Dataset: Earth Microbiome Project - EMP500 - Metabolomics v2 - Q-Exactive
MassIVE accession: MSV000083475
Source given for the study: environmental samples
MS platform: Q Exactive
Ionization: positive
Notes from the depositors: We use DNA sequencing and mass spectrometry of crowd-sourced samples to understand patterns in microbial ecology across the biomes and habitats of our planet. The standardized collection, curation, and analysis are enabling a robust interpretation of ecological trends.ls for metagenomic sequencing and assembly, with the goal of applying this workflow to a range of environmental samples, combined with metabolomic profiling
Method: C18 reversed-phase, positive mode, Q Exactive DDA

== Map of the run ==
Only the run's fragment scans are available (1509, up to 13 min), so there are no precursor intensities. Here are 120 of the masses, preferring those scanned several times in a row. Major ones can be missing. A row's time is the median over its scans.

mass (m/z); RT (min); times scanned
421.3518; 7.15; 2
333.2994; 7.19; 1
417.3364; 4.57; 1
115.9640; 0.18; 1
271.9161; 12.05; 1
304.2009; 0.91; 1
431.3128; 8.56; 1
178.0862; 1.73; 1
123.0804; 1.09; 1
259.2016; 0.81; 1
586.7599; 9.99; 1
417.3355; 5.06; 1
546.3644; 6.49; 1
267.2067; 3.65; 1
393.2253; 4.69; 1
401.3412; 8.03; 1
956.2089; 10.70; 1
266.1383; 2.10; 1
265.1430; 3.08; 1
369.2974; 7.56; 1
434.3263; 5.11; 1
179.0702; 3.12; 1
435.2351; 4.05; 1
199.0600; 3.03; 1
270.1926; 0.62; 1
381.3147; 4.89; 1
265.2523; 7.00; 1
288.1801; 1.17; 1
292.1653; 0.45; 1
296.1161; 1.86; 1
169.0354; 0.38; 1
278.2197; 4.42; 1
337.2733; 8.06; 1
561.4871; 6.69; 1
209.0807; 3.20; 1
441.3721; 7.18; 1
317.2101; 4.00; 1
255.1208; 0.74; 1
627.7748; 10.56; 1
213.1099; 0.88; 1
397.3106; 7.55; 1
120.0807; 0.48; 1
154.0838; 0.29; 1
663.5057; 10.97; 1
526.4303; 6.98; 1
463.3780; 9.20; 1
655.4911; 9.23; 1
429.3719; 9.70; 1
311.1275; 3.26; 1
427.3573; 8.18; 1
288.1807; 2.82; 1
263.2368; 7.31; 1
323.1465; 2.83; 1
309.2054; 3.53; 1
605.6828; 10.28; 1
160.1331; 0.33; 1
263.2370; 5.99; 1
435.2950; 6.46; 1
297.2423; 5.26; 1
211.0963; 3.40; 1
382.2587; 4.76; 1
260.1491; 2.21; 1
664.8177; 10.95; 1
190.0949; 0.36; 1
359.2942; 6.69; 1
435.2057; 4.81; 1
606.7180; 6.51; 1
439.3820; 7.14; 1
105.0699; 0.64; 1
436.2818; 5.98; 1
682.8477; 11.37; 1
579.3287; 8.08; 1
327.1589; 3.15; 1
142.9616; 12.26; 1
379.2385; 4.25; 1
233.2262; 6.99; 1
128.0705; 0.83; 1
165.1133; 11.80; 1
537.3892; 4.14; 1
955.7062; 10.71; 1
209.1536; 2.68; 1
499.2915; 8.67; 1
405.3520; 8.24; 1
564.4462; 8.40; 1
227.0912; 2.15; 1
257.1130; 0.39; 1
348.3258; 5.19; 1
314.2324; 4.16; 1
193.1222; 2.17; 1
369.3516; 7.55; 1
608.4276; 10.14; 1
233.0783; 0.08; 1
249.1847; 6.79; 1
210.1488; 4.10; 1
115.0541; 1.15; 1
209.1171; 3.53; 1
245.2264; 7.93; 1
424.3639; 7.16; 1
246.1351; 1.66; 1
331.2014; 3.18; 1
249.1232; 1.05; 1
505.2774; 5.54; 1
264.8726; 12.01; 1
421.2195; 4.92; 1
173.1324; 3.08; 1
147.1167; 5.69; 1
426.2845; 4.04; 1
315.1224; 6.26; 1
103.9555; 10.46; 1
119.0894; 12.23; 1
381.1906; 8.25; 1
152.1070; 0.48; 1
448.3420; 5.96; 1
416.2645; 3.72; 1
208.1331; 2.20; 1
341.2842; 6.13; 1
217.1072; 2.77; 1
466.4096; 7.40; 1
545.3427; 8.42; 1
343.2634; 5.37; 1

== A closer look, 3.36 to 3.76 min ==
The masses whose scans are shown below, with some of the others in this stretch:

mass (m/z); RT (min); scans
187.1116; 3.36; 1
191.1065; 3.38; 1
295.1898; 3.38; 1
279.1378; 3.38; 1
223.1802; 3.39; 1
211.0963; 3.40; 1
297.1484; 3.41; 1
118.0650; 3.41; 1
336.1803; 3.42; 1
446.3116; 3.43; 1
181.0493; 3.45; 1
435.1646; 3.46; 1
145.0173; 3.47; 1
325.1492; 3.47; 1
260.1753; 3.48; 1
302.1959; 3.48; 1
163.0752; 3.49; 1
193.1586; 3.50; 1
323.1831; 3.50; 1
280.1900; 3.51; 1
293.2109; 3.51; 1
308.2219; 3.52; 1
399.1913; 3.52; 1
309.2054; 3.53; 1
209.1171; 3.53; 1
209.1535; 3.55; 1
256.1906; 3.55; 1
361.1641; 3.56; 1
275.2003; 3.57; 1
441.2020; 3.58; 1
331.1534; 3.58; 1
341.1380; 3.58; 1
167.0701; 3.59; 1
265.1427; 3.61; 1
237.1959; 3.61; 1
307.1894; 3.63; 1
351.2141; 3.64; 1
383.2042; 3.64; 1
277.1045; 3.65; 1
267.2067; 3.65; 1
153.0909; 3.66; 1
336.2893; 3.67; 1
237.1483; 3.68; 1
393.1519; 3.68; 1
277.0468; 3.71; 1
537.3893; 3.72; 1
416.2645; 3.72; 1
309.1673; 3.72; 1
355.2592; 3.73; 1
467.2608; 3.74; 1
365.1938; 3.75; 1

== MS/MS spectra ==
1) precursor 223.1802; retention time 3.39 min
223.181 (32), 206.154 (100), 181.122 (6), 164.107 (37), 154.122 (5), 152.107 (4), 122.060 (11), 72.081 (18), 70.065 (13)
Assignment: Likely formula C13H22N2O ([M+H]+, ion C13H23N2O+). Confidence 0.98.
Fragment ions: m/z 223.181 precursor; m/z 206.154 C13H20NO+ loss of NH3; m/z 164.107 C10H14NO+ loss of C3H9N; m/z 154.122 C9H16NO+ loss of C4H7N; m/z 152.107 C9H14NO+ loss of C4H9N; m/z 122.060 C7H8NO+; m/z 72.081 C4H10N+; m/z 70.065 C4H8N+

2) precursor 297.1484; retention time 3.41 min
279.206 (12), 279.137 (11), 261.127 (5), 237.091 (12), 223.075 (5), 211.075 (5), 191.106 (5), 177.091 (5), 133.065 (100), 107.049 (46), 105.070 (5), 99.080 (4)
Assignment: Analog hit: Enterolactone | O=C1OCC(Cc2cccc(O)c2)C1Cc1cccc(O)c1 | [M+H-H2O]+ | delta +16.0313 | +CH4. 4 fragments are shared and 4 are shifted. Ion formula C19H21O3+. Treat the relationship as a lead only.
Fragment ions: m/z 279.137 C19H19O2+ loss of H2O; m/z 261.127 C19H17O+ loss of 2 H2O; m/z 133.065 C9H9O+; m/z 107.049 C7H7O+; m/z 105.070 C8H9+

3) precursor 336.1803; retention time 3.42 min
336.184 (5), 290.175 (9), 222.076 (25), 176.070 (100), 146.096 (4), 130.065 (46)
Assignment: Likely formula C18H25NO5 ([M+H]+, ion C18H26NO5+). Confidence 0.99. Likely class: Carboxylic acids and derivatives.
Fragment ions: m/z 336.184 precursor; m/z 290.175 C17H24NO3+ loss of CH2O2; m/z 222.076 C11H12NO4+; m/z 176.070 C10H10NO2+; m/z 146.096 C10H12N+; m/z 130.065 C9H8N+
Possible structures for C18H25NO5 [M+H]+ (probability): 0.17 CCCCCC(=O)CC(NC(Cc1ccccc1)C(=O)O)C(=O)O (in silico); 0.83 something else

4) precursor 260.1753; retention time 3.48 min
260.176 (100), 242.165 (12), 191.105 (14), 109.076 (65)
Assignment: Best ion formula, uncertain: C15H22N3O+. Confidence 0.70.
Fragment ions: m/z 260.176 precursor; m/z 242.165 C15H20N3+ loss of H2O; m/z 191.105 C10H13N3O+•; m/z 109.076 C6H9N2+

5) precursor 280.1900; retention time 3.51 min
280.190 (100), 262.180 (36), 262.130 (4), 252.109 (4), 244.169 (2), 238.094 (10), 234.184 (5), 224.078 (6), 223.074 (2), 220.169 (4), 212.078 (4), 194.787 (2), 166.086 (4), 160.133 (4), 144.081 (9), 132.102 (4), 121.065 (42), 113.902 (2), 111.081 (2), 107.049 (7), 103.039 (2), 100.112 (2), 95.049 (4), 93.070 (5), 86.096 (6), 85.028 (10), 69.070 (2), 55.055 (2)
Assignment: Best ion formula, uncertain: C16H26NO3+. Confidence 0.87.
Fragment ions: m/z 280.190 precursor; m/z 262.180 C16H24NO2+ loss of H2O; m/z 244.169 C16H22NO+ loss of 2 H2O; m/z 220.169 C14H22NO+ loss of C2H4O2; m/z 166.086 C9H12NO2+; m/z 160.133 C8H18NO2+; m/z 144.081 C10H10N+; m/z 132.102 C6H14NO2+; m/z 121.065 C8H9O+; m/z 111.081 C7H11O+; m/z 107.049 C7H7O+; m/z 103.039 C4H7O3+; m/z 100.112 C6H14N+; m/z 95.049 C6H7O+; m/z 93.070 C7H9+; m/z 86.096 C5H12N+; m/z 85.028 C4H5O2+; m/z 69.070 C5H9+; m/z 55.055 C4H7+

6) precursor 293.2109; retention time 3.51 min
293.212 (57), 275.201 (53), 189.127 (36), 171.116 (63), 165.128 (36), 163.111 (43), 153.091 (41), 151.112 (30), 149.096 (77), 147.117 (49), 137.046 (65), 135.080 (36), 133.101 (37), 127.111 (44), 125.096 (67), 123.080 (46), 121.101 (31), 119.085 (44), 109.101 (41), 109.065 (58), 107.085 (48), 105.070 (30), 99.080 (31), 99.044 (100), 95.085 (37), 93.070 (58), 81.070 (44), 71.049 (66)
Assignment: Composition C18H29O3+; not identified further. Confidence 1.00.
Fragment ions: m/z 293.212 precursor; m/z 275.201 C18H27O2+ loss of H2O; m/z 189.127 C13H17O+; m/z 165.128 C11H17O+; m/z 163.111 C11H15O+; m/z 153.091 C9H13O2+; m/z 151.112 C10H15O+; m/z 149.096 C10H13O+; m/z 147.117 C11H15+; m/z 135.080 C9H11O+; m/z 133.101 C10H13+; m/z 127.111 C8H15O+; m/z 125.096 C8H13O+; m/z 123.080 C8H11O+; m/z 121.101 C9H13+; m/z 119.085 C9H11+; m/z 109.101 C8H13+; m/z 109.065 C7H9O+; m/z 107.085 C8H11+; m/z 105.070 C8H9+; m/z 99.080 C6H11O+; m/z 99.044 C5H7O2+; m/z 95.085 C7H11+; m/z 93.070 C7H9+; m/z 81.070 C6H9+; m/z 71.049 C4H7O+

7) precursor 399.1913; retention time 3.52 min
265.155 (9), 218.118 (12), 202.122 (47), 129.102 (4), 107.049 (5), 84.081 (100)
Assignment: Likely formula C22H26N2O5 ([M+H]+, ion C22H27N2O5+). Confidence 1.00.
Fragment ions: m/z 265.155 C14H21N2O3+; m/z 218.118 C13H16NO2+; m/z 202.122 C13H16NO+; m/z 129.102 C6H13N2O+; m/z 107.049 C7H7O+; m/z 84.081 C5H10N+
Possible structures for C22H26N2O5 [M+H]+ (probability): 0.18 O=C(Cc1ccccc1)NCCCCC(NC(=O)Cc1ccc(O)cc1)C(=O)O (in silico); 0.82 something else

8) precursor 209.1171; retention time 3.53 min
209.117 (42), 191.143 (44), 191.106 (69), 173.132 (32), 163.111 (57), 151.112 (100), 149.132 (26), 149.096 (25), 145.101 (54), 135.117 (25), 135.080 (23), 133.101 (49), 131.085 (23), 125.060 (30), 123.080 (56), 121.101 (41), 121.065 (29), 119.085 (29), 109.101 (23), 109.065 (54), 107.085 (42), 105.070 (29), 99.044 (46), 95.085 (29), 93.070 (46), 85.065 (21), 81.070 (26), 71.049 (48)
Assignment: Composition C12H17O3+; not identified further. Confidence 1.00.
Fragment ions: m/z 209.117 precursor; m/z 191.106 C12H15O2+ loss of H2O; m/z 163.111 C11H15O+ loss of CH2O2; m/z 151.112 C10H15O+ loss of C2H2O2; m/z 149.096 C10H13O+ loss of C2H4O2; m/z 145.101 C11H13+ loss of CH2O2 + H2O; m/z 135.117 C10H15+ loss of C2H2O3; m/z 135.080 C9H11O+ loss of C3H6O2; m/z 133.101 C10H13+ loss of C2H4O3; m/z 131.085 C10H11+ loss of C2H6O3; m/z 125.060 C7H9O2+ loss of C5H8O; m/z 123.080 C8H11O+ loss of C4H6O2; m/z 121.101 C9H13+ loss of C3H4O3; m/z 121.065 C8H9O+ loss of C4H8O2; m/z 119.085 C9H11+ loss of C3H6O3; m/z 109.101 C8H13+; m/z 109.065 C7H9O+; m/z 107.085 C8H11+; m/z 105.070 C8H9+; m/z 99.044 C5H7O2+; m/z 95.085 C7H11+; m/z 93.070 C7H9+; m/z 85.065 C5H9O+; m/z 81.070 C6H9+; m/z 71.049 C4H7O+

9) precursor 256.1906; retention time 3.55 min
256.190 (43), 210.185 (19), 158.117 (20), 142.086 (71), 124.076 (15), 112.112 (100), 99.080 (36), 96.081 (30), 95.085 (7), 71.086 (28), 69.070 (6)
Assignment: Likely formula C14H25NO3 ([M+H]+, ion C14H26NO3+). Confidence 0.95. Likely class: Carboxylic acids and derivatives.
Fragment ions: m/z 256.190 precursor; m/z 210.185 C13H24NO+ loss of CH2O2; m/z 158.117 C8H16NO2+ loss of C6H10O; m/z 142.086 C7H12NO2+; m/z 124.076 C7H10NO+; m/z 112.112 C7H14N+; m/z 99.080 C6H11O+; m/z 96.081 C6H10N+; m/z 95.085 C7H11+; m/z 71.086 C5H11+; m/z 69.070 C5H9+

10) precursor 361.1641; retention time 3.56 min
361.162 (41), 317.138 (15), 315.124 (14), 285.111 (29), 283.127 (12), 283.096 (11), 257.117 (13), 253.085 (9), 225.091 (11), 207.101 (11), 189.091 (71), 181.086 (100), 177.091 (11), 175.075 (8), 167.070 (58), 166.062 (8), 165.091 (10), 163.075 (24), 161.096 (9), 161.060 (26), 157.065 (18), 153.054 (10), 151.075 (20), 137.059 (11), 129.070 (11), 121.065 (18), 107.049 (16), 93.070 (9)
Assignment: Composition C20H25O6+; not identified further. Confidence 1.00.
Fragment ions: m/z 361.162 precursor; m/z 317.138 C18H21O5+ loss of C2H4O; m/z 283.096 C17H15O4+; m/z 257.117 C16H17O3+; m/z 225.091 C15H13O2+; m/z 207.101 C12H15O3+; m/z 189.091 C12H13O2+; m/z 181.086 C10H13O3+; m/z 177.091 C11H13O2+; m/z 175.075 C11H11O2+; m/z 167.070 C9H11O3+; m/z 165.091 C10H13O2+; m/z 163.075 C10H11O2+; m/z 161.096 C11H13O+; m/z 161.060 C10H9O2+; m/z 157.065 C11H9O+; m/z 153.054 C8H9O3+; m/z 151.075 C9H11O2+; m/z 137.059 C8H9O2+; m/z 129.070 C10H9+; m/z 121.065 C8H9O+; m/z 107.049 C7H7O+; m/z 93.070 C7H9+

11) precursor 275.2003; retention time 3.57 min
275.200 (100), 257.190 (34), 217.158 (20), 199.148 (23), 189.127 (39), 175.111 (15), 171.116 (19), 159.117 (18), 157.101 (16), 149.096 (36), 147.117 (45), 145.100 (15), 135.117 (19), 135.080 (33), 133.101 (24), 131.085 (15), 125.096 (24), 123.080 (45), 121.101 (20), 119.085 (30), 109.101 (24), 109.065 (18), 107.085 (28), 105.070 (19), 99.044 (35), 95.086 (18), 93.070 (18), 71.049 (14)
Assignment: Composition C18H27O2+; not identified further. Confidence 1.00.
Fragment ions: m/z 275.200 precursor; m/z 257.190 C18H25O+ loss of H2O; m/z 217.158 C15H21O+ loss of C3H6O; m/z 199.148 C15H19+ loss of C3H8O2; m/z 189.127 C13H17O+ loss of C5H10O; m/z 175.111 C12H15O+; m/z 171.116 C13H15+; m/z 159.117 C12H15+; m/z 157.101 C12H13+; m/z 149.096 C10H13O+; m/z 147.117 C11H15+; m/z 145.100 C11H13+; m/z 135.117 C10H15+; m/z 135.080 C9H11O+; m/z 133.101 C10H13+; m/z 131.085 C10H11+; m/z 125.096 C8H13O+; m/z 123.080 C8H11O+; m/z 121.101 C9H13+; m/z 119.085 C9H11+; m/z 109.101 C8H13+; m/z 109.065 C7H9O+; m/z 107.085 C8H11+; m/z 105.070 C8H9+; m/z 99.044 C5H7O2+; m/z 95.086 C7H11+; m/z 93.070 C7H9+; m/z 71.049 C4H7O+

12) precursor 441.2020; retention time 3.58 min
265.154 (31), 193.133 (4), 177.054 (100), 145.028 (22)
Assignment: [M+H]+ of C24H28N2O6: Diferuloyl putrescine, COc1cc(C=CC(=O)NCCCCNC(=O)C=Cc2ccc(O)c(OC)c2)ccc1O. Confidence 0.94. Likely class: Cinnamic acids and derivatives.
Fragment ions: m/z 265.154 C14H21N2O3+ (piece *NCCCCNC(=O)C=Cc1ccc(O)c(OC)c1); m/z 193.133 C11H17N2O+; m/z 177.054 C10H9O3+ feruloyl acylium; m/z 145.028 C9H5O2+
Possible structures for C24H28N2O6 [M+H]+ (probability): 0.94 Diferuloyl putrescine, COc1cc(C=CC(=O)NCCCCNC(=O)C=Cc2ccc(O)c(OC)c2)ccc1O; 0.06 something else

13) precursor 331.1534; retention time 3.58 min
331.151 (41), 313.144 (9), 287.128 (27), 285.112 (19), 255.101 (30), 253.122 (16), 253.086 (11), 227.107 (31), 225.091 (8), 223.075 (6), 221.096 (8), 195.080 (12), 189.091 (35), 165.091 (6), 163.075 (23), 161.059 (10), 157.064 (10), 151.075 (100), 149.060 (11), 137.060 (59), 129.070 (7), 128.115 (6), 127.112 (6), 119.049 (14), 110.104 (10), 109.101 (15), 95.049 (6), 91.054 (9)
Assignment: Composition C19H23O5+; not identified further. Confidence 1.00.
Fragment ions: m/z 331.151 precursor; m/z 313.144 C19H21O4+ loss of H2O; m/z 287.128 C17H19O4+ loss of C2H4O; m/z 285.112 C17H17O4+ loss of C2H6O; m/z 255.101 C16H15O3+ loss of C3H8O2; m/z 253.122 C17H17O2+ loss of C2H6O3; m/z 253.086 C16H13O3+; m/z 227.107 C15H15O2+; m/z 225.091 C15H13O2+; m/z 221.096 C16H13O+; m/z 195.080 C14H11O+; m/z 189.091 C12H13O2+; m/z 165.091 C10H13O2+; m/z 163.075 C10H11O2+; m/z 161.059 C10H9O2+; m/z 157.064 C11H9O+; m/z 151.075 C9H11O2+; m/z 149.060 C9H9O2+; m/z 137.060 C8H9O2+; m/z 129.070 C10H9+; m/z 127.112 C8H15O+; m/z 119.049 C8H7O+; m/z 109.101 C8H13+; m/z 95.049 C6H7O+; m/z 91.054 C7H7+

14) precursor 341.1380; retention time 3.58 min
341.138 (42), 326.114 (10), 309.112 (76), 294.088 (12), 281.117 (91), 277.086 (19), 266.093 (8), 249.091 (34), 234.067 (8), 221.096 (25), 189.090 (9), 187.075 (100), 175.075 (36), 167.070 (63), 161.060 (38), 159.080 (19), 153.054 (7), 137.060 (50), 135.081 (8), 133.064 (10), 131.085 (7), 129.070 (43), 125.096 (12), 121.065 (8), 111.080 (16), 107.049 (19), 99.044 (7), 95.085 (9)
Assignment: Composition C20H21O5+; not identified further. Confidence 0.98.
Fragment ions: m/z 341.138 precursor; m/z 326.114 C19H18O5+•; m/z 309.112 C19H17O4+ loss of CH4O; m/z 294.088 C18H14O4+•; m/z 281.117 C18H17O3+ loss of C2H4O2; m/z 277.086 C18H13O3+; m/z 249.091 C17H13O2+ loss of C3H8O3; m/z 221.096 C16H13O+; m/z 189.090 C12H13O2+; m/z 187.075 C12H11O2+; m/z 175.075 C11H11O2+; m/z 167.070 C9H11O3+; m/z 161.060 C10H9O2+; m/z 159.080 C11H11O+; m/z 153.054 C8H9O3+; m/z 137.060 C8H9O2+; m/z 135.081 C9H11O+; m/z 133.064 C9H9O+; m/z 131.085 C10H11+; m/z 129.070 C10H9+; m/z 125.096 C8H13O+; m/z 121.065 C8H9O+; m/z 111.080 C7H11O+; m/z 107.049 C7H7O+; m/z 99.044 C5H7O2+; m/z 95.085 C7H11+

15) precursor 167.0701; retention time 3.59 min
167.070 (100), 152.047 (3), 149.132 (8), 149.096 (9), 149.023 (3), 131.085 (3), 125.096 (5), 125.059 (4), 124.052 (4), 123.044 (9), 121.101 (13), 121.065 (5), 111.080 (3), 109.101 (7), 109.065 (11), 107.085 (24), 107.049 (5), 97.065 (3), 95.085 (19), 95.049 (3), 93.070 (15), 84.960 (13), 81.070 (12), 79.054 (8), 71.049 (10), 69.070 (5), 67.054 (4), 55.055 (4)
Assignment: Composition C9H11O3+; not identified further. May be an in-source fragment. Confidence 1.00.
Fragment ions: m/z 167.070 precursor; m/z 152.047 C8H8O3+•; m/z 125.059 C7H9O2+ loss of C2H2O; m/z 124.052 C7H8O2+•; m/z 123.044 C7H7O2+ loss of C2H4O; m/z 121.065 C8H9O+ loss of CH2O2; m/z 111.080 C7H11O+ loss of C2O2; m/z 109.065 C7H9O+ loss of C2H2O2; m/z 107.049 C7H7O+ loss of C2H4O2; m/z 97.065 C6H9O+ loss of C3H2O2; m/z 95.085 C7H11+ loss of C2O3; m/z 95.049 C6H7O+ loss of C3H4O2; m/z 93.070 C7H9+ loss of C2H2O3; m/z 81.070 C6H9+ loss of C3H2O3; m/z 79.054 C6H7+ loss of C3H4O3; m/z 71.049 C4H7O+ loss of C5H4O2; m/z 69.070 C5H9+ loss of C4H2O3; m/z 67.054 C5H7+; m/z 55.055 C4H7+

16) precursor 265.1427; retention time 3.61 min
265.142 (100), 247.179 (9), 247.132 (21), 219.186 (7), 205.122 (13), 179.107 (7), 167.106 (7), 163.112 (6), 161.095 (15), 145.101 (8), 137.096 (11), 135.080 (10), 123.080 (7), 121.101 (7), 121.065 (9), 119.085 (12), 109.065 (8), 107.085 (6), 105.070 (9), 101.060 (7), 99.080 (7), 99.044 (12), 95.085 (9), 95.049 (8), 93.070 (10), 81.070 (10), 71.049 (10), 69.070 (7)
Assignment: Level 4: C15H21O4+.
Fragment ions: m/z 265.142 precursor; m/z 247.132 C15H19O3+ loss of H2O; m/z 205.122 C13H17O2+ loss of C2H4O2; m/z 179.107 C11H15O2+ loss of C4H6O2; m/z 167.106 C10H15O2+ loss of C5H6O2; m/z 163.112 C11H15O+; m/z 161.095 C11H13O+; m/z 145.101 C11H13+; m/z 137.096 C9H13O+; m/z 135.080 C9H11O+; m/z 123.080 C8H11O+; m/z 121.101 C9H13+; m/z 121.065 C8H9O+; m/z 119.085 C9H11+; m/z 109.065 C7H9O+; m/z 107.085 C8H11+; m/z 105.070 C8H9+; m/z 101.060 C5H9O2+; m/z 99.080 C6H11O+; m/z 99.044 C5H7O2+; m/z 95.085 C7H11+; m/z 95.049 C6H7O+; m/z 93.070 C7H9+; m/z 81.070 C6H9+; m/z 71.049 C4H7O+; m/z 69.070 C5H9+

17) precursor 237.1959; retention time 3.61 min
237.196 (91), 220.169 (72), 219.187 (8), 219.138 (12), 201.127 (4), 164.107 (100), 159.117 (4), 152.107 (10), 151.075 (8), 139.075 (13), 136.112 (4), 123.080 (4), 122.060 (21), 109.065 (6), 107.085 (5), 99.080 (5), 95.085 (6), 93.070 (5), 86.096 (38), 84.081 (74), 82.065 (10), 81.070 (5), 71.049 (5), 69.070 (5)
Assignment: Likely formula C14H24N2O ([M+H]+, ion C14H25N2O+). Confidence 0.85.
Fragment ions: m/z 237.196 precursor; m/z 220.169 C14H22NO+ loss of NH3; m/z 164.107 C10H14NO+ loss of C4H11N; m/z 159.117 C12H15+; m/z 152.107 C9H14NO+ loss of C5H11N; m/z 136.112 C9H14N+; m/z 123.080 C8H11O+; m/z 122.060 C7H8NO+; m/z 109.065 C7H9O+; m/z 107.085 C8H11+; m/z 99.080 C6H11O+; m/z 95.085 C7H11+; m/z 93.070 C7H9+; m/z 86.096 C5H12N+; m/z 84.081 C5H10N+; m/z 82.065 C5H8N+; m/z 81.070 C6H9+; m/z 71.049 C4H7O+; m/z 69.070 C5H9+

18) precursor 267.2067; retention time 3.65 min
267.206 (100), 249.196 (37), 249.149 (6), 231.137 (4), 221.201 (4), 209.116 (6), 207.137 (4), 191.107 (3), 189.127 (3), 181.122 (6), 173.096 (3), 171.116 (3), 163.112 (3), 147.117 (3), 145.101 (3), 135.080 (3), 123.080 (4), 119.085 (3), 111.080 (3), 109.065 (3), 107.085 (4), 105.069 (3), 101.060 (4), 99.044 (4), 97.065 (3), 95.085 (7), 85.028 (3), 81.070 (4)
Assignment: Composition C15H27N2O2+; not identified further. Confidence 0.94.
Fragment ions: m/z 267.206 precursor; m/z 249.196 C15H25N2O+ loss of H2O; m/z 221.201 C14H25N2+ loss of CH2O2; m/z 207.137 C13H19O2+ loss of C2H8N2; m/z 189.127 C13H17O+; m/z 181.122 C11H17O2+ loss of C4H10N2; m/z 171.116 C13H15+; m/z 163.112 C11H15O+; m/z 147.117 C11H15+; m/z 145.101 C11H13+; m/z 135.080 C9H11O+; m/z 123.080 C8H11O+; m/z 119.085 C9H11+; m/z 111.080 C7H11O+; m/z 109.065 C7H9O+; m/z 107.085 C8H11+; m/z 105.069 C8H9+; m/z 101.060 C5H9O2+; m/z 99.044 C5H7O2+; m/z 97.065 C6H9O+; m/z 95.085 C7H11+; m/z 85.028 C4H5O2+; m/z 81.070 C6H9+

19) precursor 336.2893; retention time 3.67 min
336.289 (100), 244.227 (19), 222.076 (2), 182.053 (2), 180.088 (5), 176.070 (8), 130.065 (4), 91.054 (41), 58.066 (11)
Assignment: Likely formula C21H38NO2 ([M]+, ion C21H38NO2+). Confidence 0.90. Likely class: Benzene and substituted derivatives.
Fragment ions: m/z 336.289 precursor; m/z 244.227 C14H30NO2+ loss of C7H8; m/z 130.065 C9H8N+; m/z 91.054 C7H7+; m/z 58.066 C3H8N+
Possible structures for C21H38NO2 [M]+ (probability): 0.17 C[N+](C)(CCCCCCCCCCC(O)CO)Cc1ccccc1 (in silico); 0.83 something else

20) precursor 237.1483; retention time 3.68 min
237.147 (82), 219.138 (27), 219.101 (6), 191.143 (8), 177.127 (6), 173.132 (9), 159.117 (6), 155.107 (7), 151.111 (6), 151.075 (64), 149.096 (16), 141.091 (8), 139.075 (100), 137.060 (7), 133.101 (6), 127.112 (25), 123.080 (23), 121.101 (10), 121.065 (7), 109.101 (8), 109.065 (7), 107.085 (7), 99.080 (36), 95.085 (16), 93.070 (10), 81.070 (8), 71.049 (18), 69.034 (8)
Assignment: Composition C14H21O3+; not identified further. Confidence 1.00.
Fragment ions: m/z 237.147 precursor; m/z 219.138 C14H19O2+ loss of H2O; m/z 191.143 C13H19O+ loss of CH2O2; m/z 177.127 C12H17O+ loss of C2H4O2; m/z 173.132 C13H17+ loss of CH2O2 + H2O; m/z 159.117 C12H15+ loss of C2H6O3; m/z 155.107 C9H15O2+ loss of C5H6O; m/z 151.111 C10H15O+ loss of C4H6O2; m/z 151.075 C9H11O2+ loss of C5H10O; m/z 149.096 C10H13O+ loss of C4H8O2; m/z 141.091 C8H13O2+ loss of C6H8O; m/z 139.075 C8H11O2+ loss of C6H10O; m/z 137.060 C8H9O2+; m/z 133.101 C10H13+; m/z 127.112 C8H15O+; m/z 123.080 C8H11O+; m/z 121.101 C9H13+; m/z 121.065 C8H9O+; m/z 109.101 C8H13+; m/z 109.065 C7H9O+; m/z 107.085 C8H11+; m/z 99.080 C6H11O+; m/z 95.085 C7H11+; m/z 93.070 C7H9+; m/z 81.070 C6H9+; m/z 71.049 C4H7O+; m/z 69.034 C4H5O+

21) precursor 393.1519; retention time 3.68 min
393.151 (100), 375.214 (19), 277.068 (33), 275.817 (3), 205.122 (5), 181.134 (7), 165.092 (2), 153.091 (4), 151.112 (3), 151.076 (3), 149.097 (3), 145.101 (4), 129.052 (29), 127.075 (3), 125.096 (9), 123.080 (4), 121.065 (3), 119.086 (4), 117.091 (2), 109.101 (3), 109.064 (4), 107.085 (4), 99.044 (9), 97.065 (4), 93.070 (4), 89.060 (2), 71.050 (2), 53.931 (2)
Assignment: Likely formula C18H26O8 ([M+Na]+, ion C18H26NaO8+). Confidence 0.90. Likely class: Benzene and substituted derivatives.
Fragment ions: m/z 393.151 precursor; m/z 277.068 C12H14NaO6+; m/z 205.122 C13H17O2+; m/z 153.091 C9H13O2+; m/z 151.112 C10H15O+; m/z 149.097 C10H13O+; m/z 145.101 C11H13+; m/z 129.052 C4H10NaO3+; m/z 127.075 C7H11O2+; m/z 125.096 C8H13O+; m/z 123.080 C8H11O+; m/z 121.065 C8H9O+; m/z 119.086 C9H11+; m/z 117.091 C6H13O2+; m/z 109.101 C8H13+; m/z 109.064 C7H9O+; m/z 107.085 C8H11+; m/z 99.044 C5H7O2+; m/z 97.065 C6H9O+; m/z 93.070 C7H9+; m/z 89.060 C4H9O2+; m/z 71.050 C4H7O+
Possible structures for C18H26O8 [M+Na]+ (probability): 0.18 CCOCCOCCOC(=O)c1ccccc1C(=O)OCCOCCO (in silico); 0.82 something else

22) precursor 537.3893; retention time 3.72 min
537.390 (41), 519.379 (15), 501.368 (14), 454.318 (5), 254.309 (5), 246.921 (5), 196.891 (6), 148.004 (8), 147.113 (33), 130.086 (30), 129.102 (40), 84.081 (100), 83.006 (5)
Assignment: Likely formula C30H52N2O6 ([M+H]+, ion C30H53N2O6+). Confidence 0.94. Likely class: Steroids and steroid derivatives.
Fragment ions: m/z 537.390 precursor; m/z 519.379 C30H51N2O5+ loss of H2O; m/z 501.368 C30H49N2O4+ loss of 2 H2O; m/z 147.113 C6H15N2O2+; m/z 130.086 C6H12NO2+; m/z 129.102 C6H13N2O+; m/z 84.081 C5H10N+
Possible structures for C30H52N2O6 [M+H]+ (probability): 0.07 Lys-bMCA, CC(CCC(=O)NC(CCCCN)C(=O)O)C1CCC2C3C(O)C(O)C4CC(O)CCC4(C)C3CCC12C (in silico); 0.05 Lys-CA, CC(CCC(=O)NC(CCCCN)C(=O)O)C1CCC2C3C(O)CC4CC(O)CCC4(C)C3CC(O)C12C; 0.88 something else

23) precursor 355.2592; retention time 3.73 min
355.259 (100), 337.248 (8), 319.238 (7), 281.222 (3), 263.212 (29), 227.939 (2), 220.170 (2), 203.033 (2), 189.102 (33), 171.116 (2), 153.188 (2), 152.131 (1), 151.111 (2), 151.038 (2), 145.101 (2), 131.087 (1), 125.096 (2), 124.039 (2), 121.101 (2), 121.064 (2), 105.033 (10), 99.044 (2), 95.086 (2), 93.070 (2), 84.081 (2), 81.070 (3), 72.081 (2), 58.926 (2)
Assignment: Likely formula C19H34N2O4 ([M+H]+, ion C19H35N2O4+). Confidence 0.82.
Fragment ions: m/z 355.259 precursor; m/z 337.248 C19H33N2O3+ loss of H2O; m/z 319.238 C19H31N2O2+ loss of 2 H2O; m/z 281.222 C16H29N2O2+ loss of C3H6O2; m/z 263.212 C16H27N2O+ loss of C3H8O3; m/z 220.170 C14H22NO+; m/z 189.102 C11H13N2O+; m/z 171.116 C13H15+; m/z 151.111 C10H15O+; m/z 145.101 C11H13+; m/z 125.096 C8H13O+; m/z 124.039 C6H6NO2+; m/z 121.101 C9H13+; m/z 121.064 C8H9O+; m/z 105.033 C7H5O+; m/z 99.044 C5H7O2+; m/z 95.086 C7H11+; m/z 93.070 C7H9+; m/z 84.081 C5H10N+; m/z 81.070 C6H9+; m/z 72.081 C4H10N+

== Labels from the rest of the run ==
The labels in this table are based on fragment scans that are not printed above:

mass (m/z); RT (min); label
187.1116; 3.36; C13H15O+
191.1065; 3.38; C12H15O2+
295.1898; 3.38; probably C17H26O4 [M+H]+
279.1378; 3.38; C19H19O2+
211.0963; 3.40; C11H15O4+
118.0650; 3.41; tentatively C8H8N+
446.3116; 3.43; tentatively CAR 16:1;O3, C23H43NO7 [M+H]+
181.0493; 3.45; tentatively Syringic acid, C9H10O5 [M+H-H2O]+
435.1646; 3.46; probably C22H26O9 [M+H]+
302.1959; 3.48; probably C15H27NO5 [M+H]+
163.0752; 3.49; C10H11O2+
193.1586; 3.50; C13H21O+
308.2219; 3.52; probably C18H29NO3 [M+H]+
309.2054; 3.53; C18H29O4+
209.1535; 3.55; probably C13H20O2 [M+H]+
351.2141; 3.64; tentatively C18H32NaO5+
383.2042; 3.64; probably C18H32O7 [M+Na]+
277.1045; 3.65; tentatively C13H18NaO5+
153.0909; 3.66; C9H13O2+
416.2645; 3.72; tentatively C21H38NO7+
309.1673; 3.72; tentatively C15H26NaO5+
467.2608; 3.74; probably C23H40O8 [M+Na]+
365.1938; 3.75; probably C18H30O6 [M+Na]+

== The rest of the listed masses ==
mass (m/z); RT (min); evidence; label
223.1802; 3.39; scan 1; probably C13H22N2O [M+H]+
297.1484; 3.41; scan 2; C19H21O3+
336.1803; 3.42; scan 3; probably C18H25NO5 [M+H]+
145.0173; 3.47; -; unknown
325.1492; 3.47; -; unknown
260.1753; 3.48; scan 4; tentatively C15H22N3O+
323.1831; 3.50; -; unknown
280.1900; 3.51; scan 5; tentatively C16H26NO3+
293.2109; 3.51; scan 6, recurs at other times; C18H29O3+ (perhaps background, or a peak's tail)
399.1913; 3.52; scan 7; probably C22H26N2O5 [M+H]+
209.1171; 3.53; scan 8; C12H17O3+
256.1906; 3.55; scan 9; probably C14H25NO3 [M+H]+
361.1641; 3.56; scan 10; C20H25O6+
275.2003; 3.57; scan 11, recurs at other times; C18H27O2+ (perhaps background, or a peak's tail)
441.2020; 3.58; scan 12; Diferuloyl putrescine, C24H28N2O6 [M+H]+
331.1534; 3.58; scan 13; C19H23O5+
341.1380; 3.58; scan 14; C20H21O5+
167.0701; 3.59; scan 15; C9H11O3+
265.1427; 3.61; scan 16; C15H21O4+
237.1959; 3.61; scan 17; probably C14H24N2O [M+H]+
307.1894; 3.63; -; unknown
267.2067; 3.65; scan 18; C15H27N2O2+
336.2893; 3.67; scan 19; probably C21H38NO2 [M]+
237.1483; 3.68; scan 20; C14H21O3+
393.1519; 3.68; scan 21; probably C18H26O8 [M+Na]+
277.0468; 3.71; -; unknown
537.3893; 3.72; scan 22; probably C30H52N2O6 [M+H]+
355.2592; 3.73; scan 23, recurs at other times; probably C19H34N2O4 [M+H]+ (perhaps background, or a peak's tail)